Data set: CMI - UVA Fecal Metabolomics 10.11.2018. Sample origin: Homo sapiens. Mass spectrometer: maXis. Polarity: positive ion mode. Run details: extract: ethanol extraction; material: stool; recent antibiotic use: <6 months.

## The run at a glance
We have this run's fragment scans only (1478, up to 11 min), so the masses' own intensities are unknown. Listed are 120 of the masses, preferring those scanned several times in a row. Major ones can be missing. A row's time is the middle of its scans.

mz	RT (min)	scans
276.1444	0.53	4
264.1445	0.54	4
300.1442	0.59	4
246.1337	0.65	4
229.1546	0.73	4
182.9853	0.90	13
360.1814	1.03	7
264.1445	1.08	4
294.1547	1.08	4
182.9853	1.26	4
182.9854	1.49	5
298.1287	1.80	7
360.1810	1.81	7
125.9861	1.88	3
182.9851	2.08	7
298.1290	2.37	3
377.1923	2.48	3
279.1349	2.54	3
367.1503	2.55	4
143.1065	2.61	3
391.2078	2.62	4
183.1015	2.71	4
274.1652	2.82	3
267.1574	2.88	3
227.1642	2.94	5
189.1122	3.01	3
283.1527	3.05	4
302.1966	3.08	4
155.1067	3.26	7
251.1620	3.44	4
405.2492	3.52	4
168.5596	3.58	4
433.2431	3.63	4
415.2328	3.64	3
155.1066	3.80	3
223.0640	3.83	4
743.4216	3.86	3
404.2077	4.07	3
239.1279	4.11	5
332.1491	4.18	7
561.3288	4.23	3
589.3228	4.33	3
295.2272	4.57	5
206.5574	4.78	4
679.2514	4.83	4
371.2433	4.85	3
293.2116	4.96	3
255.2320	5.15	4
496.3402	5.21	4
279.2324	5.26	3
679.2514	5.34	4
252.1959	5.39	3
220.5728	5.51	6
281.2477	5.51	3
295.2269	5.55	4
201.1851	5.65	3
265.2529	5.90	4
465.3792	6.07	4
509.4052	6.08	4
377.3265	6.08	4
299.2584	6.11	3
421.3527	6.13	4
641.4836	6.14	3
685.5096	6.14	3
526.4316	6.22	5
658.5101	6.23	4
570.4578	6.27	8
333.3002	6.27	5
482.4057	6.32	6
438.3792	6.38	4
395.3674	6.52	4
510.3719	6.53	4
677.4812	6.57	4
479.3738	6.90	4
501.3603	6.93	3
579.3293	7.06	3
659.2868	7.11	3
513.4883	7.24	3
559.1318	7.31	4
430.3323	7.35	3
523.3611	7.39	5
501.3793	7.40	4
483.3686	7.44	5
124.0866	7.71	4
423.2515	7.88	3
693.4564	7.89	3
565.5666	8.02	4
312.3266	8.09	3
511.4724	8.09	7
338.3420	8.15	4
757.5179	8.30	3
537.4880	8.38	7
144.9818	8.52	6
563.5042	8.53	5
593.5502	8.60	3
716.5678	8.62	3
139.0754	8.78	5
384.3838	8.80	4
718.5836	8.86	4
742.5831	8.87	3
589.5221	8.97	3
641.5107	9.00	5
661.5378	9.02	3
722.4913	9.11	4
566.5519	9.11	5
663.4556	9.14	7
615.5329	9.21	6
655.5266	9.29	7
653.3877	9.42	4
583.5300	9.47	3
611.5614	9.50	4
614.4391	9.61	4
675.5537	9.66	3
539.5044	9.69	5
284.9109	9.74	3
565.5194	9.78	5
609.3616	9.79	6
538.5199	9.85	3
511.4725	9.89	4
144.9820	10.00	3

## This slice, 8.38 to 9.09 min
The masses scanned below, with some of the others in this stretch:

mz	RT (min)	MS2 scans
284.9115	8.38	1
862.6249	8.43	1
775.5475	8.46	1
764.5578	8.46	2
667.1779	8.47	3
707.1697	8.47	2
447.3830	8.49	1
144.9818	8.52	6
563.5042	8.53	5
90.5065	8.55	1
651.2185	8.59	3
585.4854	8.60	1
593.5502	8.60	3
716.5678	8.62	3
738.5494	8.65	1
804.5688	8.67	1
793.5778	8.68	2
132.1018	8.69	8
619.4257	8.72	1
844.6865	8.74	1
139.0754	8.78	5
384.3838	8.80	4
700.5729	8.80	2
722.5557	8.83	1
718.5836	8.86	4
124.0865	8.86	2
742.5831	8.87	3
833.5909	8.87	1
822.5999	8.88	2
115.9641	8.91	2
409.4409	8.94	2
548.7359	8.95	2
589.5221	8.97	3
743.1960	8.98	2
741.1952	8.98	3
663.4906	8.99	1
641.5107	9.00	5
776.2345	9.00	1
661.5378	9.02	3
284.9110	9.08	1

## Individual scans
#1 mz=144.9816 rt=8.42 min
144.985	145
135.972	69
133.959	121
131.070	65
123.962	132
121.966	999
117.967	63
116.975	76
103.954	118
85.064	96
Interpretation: Likely inorganic or metal-containing ion. Confidence 0.65.

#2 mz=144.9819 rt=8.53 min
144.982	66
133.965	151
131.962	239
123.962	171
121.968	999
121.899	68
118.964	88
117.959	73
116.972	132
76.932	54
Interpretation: Likely inorganic or metal-containing ion. Confidence 0.80.

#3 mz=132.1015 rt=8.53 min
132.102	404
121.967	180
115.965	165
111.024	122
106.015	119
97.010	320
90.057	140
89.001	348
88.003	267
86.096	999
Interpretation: Losses from the precursor: CH2O2 to 86.096. [M+H]+ of C6H13NO2; a weak lead is Leucine, CC(C)CC(N)C(=O)O or something close to it. Much of the strong signal is not assigned to this ion.

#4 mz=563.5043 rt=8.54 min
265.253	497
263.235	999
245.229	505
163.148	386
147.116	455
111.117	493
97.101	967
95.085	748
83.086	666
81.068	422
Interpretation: Ion formula C36H67O4+; adduct and structure open. Confidence 1.00.

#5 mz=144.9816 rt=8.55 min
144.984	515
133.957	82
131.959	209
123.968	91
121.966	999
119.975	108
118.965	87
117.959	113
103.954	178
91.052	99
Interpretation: Likely inorganic or metal-containing ion. Confidence 0.80.

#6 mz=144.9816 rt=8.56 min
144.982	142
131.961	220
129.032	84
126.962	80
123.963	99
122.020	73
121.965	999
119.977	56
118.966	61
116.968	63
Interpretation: Likely inorganic or metal-containing ion. Confidence 0.80.

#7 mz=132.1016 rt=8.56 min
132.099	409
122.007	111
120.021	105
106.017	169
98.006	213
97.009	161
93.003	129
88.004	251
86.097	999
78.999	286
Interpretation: Losses from the precursor: CH2O2 to 86.097. Ion C6H14NO2+, likely [M+H]+ of C6H13NO2; structure open. Much of the strong signal is not assigned to this ion.

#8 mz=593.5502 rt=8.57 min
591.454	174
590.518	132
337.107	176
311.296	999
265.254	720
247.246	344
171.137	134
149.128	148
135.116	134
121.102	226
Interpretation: Ion formula C38H73O4+; adduct and structure open.

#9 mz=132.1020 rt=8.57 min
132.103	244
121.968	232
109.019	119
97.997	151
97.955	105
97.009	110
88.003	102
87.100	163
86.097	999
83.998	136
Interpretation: Losses from the precursor: CH2O2 to 86.097. Ion C6H14NO2+, likely [M+H]+ of C6H13NO2; structure open.

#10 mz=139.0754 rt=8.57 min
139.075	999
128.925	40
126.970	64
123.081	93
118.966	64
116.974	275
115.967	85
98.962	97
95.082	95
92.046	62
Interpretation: Ion formula C8H11O2+; adduct and structure open. A better scan would help confirm this.

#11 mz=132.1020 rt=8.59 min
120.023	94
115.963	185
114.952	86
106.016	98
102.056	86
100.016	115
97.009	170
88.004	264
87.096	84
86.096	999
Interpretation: Losses from the precursor: CH2O2 to 86.096. [M+H]+ of C6H13NO2; a weak lead is Leucine, CC(C)CC(N)C(=O)O or something close to it. A better scan would help confirm this. Confidence 0.55.

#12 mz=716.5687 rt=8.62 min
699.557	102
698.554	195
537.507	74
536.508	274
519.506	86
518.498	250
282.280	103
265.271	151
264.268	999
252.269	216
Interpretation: Ion C40H78NO9+, likely [M+H]+ of C40H77NO9; structure open. A better scan would help confirm this. Confidence 0.82.

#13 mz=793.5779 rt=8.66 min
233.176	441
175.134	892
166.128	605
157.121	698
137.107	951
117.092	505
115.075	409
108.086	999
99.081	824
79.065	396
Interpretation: By mass alone: 137.107 C8H13N2+, 115.075 C6H11O2+. No formula scored well. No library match.

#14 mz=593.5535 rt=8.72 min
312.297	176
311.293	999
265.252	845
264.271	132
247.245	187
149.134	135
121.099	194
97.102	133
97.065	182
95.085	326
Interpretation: By mass alone: 97.065 C6H9O+, 95.085 C7H11+. No formula scored well. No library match.

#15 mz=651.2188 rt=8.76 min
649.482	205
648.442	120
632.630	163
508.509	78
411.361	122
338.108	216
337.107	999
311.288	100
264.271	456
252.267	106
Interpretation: Best ion formula, uncertain: C36H36NaO10+. A better scan would help confirm this.

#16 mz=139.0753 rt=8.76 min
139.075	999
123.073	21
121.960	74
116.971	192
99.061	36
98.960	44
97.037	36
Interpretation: Ion C8H11O2+, likely [M+H]+ of C8H10O2; structure open.

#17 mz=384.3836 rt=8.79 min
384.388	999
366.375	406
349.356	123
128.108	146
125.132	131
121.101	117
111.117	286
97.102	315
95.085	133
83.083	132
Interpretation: By mass alone: 121.101 C9H13+, 111.117 C8H15+, 95.085 C7H11+. No formula scored well. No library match.

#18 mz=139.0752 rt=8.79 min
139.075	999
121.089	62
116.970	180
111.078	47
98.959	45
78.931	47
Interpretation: Ion formula C8H11O2+; adduct and structure open. A better scan would help confirm this.

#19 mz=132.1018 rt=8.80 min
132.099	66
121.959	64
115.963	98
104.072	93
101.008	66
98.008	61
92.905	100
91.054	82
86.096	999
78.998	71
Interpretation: Losses from the precursor: CH2O2 to 86.096. Ion C6H14NO2+, likely [M+H]+ of C6H13NO2; structure open. A better scan would help confirm this. Confidence 0.93.
Ranked candidates for C6H13NO2 [M+H]+: Leucine, CC(C)CC(N)C(=O)O (12%) | Isoleucine, CCC(C)C(N)C(=O)O (6%) | Norleucine, CCCCC(N)C(=O)O (4%) | something else (78%)

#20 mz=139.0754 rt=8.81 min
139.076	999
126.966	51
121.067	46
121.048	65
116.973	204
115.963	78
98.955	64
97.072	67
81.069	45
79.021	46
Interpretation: Ion C8H11O2+, likely [M+H]+ of C8H10O2; structure open.

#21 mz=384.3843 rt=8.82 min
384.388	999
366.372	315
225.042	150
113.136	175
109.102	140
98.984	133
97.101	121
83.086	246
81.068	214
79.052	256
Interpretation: Losses from the precursor: H2O to 366.372. By mass alone: 109.102 C8H13+, 97.101 C7H13+, 83.086 C6H11+. No formula scored well. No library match.

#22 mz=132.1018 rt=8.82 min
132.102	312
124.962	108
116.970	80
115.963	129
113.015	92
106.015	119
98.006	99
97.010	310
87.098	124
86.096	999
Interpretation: Losses from the precursor: CH2O2 to 86.096. Ion C6H14NO2+, likely [M+H]+ of C6H13NO2; structure open. Confidence 0.93. Likely class: Carboxylic acids and derivatives. A better scan would help confirm this.
Ranked candidates for C6H13NO2 [M+H]+: Leucine, CC(C)CC(N)C(=O)O (12%) | Isoleucine, CCC(C)C(N)C(=O)O (6%) | Norleucine, CCCCC(N)C(=O)O (4%) | something else (78%)

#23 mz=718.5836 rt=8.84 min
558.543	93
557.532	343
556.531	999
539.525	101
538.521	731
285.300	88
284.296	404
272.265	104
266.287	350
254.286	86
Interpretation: Losses from the precursor: C6H10O5 to 556.531. Ion formula C40H80NO9+; adduct and structure open. A better scan would help confirm this.

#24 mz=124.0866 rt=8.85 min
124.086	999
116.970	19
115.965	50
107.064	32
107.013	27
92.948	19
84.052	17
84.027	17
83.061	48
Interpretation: Ion formula C6H10N3+; adduct and structure open. A better scan would help confirm this.

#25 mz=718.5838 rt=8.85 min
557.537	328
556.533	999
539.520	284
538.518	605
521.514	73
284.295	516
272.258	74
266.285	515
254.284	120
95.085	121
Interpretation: Losses from the precursor: C6H12O6 to 538.518. Ion formula C40H80NO9+; adduct and structure open. Confidence 0.99.

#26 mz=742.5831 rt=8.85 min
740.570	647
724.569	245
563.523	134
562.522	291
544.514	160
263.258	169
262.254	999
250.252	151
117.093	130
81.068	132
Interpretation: Ion formula C42H80NO9+; adduct and structure open. A better scan would help confirm this.

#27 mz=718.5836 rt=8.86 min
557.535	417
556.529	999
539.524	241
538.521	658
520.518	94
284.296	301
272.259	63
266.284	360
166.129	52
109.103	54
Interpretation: Losses from the precursor: C6H10O5 to 556.529, C6H12O6 to 538.521. Tentatively the lipid HexCer 34:0;O3 (C40H79NO9, [M+H]+).

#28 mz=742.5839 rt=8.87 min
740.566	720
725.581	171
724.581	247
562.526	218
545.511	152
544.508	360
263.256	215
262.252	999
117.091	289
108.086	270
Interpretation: Ion C42H80NO9+, likely [M+H]+ of C42H79NO9; structure open.

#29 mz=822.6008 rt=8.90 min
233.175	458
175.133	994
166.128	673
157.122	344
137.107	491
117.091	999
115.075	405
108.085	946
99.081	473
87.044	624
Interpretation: By mass alone: 157.122 C9H17O2+, 137.107 C8H13N2+, 117.091 C6H13O2+, 115.075 C6H11O2+, 87.044 C4H7O2+. No formula scored well. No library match.

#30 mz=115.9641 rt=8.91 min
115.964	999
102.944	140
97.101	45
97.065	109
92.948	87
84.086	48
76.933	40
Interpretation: Likely inorganic or metal-containing ion. A better scan would help confirm this. Confidence 0.78.

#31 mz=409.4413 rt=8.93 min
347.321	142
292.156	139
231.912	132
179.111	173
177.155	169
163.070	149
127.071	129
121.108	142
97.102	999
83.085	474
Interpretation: By mass alone: 83.085 C6H11+. No formula scored well. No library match.

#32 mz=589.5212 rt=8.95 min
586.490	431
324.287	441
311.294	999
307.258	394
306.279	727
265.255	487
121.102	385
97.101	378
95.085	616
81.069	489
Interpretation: Best ion formula, uncertain: C38H69O4+. A better scan would help confirm this.

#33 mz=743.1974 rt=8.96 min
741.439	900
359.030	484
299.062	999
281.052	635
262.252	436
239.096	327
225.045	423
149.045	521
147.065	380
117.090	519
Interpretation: By mass alone: 149.045 C6H5N4O+. No formula scored well. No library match.

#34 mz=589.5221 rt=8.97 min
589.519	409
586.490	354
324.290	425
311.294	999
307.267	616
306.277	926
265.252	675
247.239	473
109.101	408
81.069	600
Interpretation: By mass alone: 109.101 C8H13+. No formula scored well. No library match.

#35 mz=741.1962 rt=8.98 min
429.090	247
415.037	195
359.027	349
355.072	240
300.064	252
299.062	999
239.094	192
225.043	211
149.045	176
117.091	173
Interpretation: No formula scored well. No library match.

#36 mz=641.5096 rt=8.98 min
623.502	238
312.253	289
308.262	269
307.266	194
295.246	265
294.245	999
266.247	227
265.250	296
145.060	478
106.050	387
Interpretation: Ion formula C36H69N2O7+; adduct and structure open.

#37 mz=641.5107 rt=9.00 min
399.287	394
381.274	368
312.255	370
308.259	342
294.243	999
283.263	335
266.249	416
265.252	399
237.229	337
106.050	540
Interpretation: Ion C36H69N2O7+, likely [M+H]+ of C36H68N2O7; structure open. Confidence 0.99.
Ranked candidates for C36H68N2O7 [M+H]+: CC(C)CCCCCCCCCCCC(=O)OC(CCCCCCCCCCC(C)C)CC(=O)NCC(=O)NC(CO)C(=O)O (21%) | Topostin D (D640), CCCCCCCCCCCCCC(CC(=O)NCC(=O)NC(CO)C(=O)O)OC(=O)CCCCCCCCCCCC(C)C (13%) | NAGlySer 15:0/16:0, CCCCCCCCCCCCCCC(=O)OC(CCCCCCCC)CCCCCCC(=O)NCC(=O)NC(CO)C(=O)O (5%) | CC(C)CCCCCCCCCCCC(CC(=O)NCC(=O)NC(CO)C(=O)O)OC(=O)CCCCCCCCCCC(C)C (in silico) (3%) | something else (58%)

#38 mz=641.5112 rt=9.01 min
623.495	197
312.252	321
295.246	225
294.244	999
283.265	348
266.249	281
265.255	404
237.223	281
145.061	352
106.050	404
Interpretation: Best ion formula, uncertain: C36H69N2O7+.

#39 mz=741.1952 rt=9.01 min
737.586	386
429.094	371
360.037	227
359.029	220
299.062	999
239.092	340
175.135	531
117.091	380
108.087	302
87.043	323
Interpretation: Likely siloxane background ion. A better scan would help confirm this. Confidence 0.93.

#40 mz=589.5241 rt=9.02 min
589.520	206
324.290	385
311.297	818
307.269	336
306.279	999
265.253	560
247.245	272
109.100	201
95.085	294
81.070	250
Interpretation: By mass alone: 81.070 C6H9+. No formula scored well. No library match.

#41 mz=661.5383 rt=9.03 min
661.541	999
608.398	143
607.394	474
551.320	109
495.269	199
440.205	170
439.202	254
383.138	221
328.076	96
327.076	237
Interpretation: Best ion formula, uncertain: C39H74NaO6+. This ion alone may not settle the call. Much of the strong signal is not assigned to this ion.

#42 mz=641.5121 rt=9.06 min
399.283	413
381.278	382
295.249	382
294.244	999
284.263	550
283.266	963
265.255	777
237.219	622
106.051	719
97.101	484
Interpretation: Best ion formula, uncertain: C36H69N2O7+. A better scan would help confirm this.

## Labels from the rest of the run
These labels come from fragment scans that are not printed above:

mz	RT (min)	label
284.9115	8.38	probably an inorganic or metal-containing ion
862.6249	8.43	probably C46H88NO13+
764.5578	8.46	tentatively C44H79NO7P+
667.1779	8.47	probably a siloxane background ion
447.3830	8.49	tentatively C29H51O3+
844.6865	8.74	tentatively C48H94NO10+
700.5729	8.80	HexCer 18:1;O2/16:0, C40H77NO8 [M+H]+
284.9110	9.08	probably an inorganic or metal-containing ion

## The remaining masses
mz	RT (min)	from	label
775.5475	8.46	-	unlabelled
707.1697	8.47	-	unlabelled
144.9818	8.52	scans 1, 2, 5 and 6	probably an inorganic or metal-containing ion
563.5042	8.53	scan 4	C36H67O4+
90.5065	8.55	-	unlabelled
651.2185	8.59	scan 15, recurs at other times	tentatively C36H36NaO10+ (perhaps background, or a peak's tail)
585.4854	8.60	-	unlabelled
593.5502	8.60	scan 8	probably C38H73O4+
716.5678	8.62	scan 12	probably C40H77NO9 [M+H]+
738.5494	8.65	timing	probably [M+Na]+ of the molecule that gives 716.5678 (C40H77NO9)
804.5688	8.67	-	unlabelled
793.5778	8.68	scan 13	unlabelled
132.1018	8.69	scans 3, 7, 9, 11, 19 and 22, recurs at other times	tentatively Leucine or an isomer, C6H13NO2 [M+H]+ (the spectrum may be mixed) (perhaps background, or a peak's tail)
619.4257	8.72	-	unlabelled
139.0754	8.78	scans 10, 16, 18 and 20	probably C8H10O2 [M+H]+
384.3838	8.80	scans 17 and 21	unlabelled
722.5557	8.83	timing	probably [M+Na]+ of the molecule that gives 700.5729 (HexCer 18:1;O2/16:0)
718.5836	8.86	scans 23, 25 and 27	tentatively HexCer 34:0;O3, C40H79NO9 [M+H]+
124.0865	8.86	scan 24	probably C6H10N3+
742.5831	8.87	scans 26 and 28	probably C42H79NO9 [M+H]+
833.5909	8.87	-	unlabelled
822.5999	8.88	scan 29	unlabelled
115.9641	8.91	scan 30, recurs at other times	probably an inorganic or metal-containing ion (perhaps background, or a peak's tail)
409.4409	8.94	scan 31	unlabelled
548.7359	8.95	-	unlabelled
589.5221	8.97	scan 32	tentatively C38H69O4+
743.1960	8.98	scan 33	unlabelled
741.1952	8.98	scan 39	probably a siloxane background ion
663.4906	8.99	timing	probably [M+Na]+ of the molecule that gives 641.5107 (C36H68N2O7)
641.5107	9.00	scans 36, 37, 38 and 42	probably C36H68N2O7 [M+H]+
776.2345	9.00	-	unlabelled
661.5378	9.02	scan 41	tentatively C39H74NaO6+ (the spectrum may be mixed)

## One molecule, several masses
- At 8.62 min, 2 masses probably come from one molecule, C40H77NO9: 716.5678 [M+H]+ and 738.5494 [M+Na]+.
- At 8.80 min, 2 masses probably come from one molecule, HexCer 18:1;O2/16:0 (C40H77NO8): 700.5729 [M+H]+ and 722.5557 [M+Na]+.
- At 9.00 min, 2 masses probably come from one molecule, C36H68N2O7: 641.5107 [M+H]+ and 663.4906 [M+Na]+.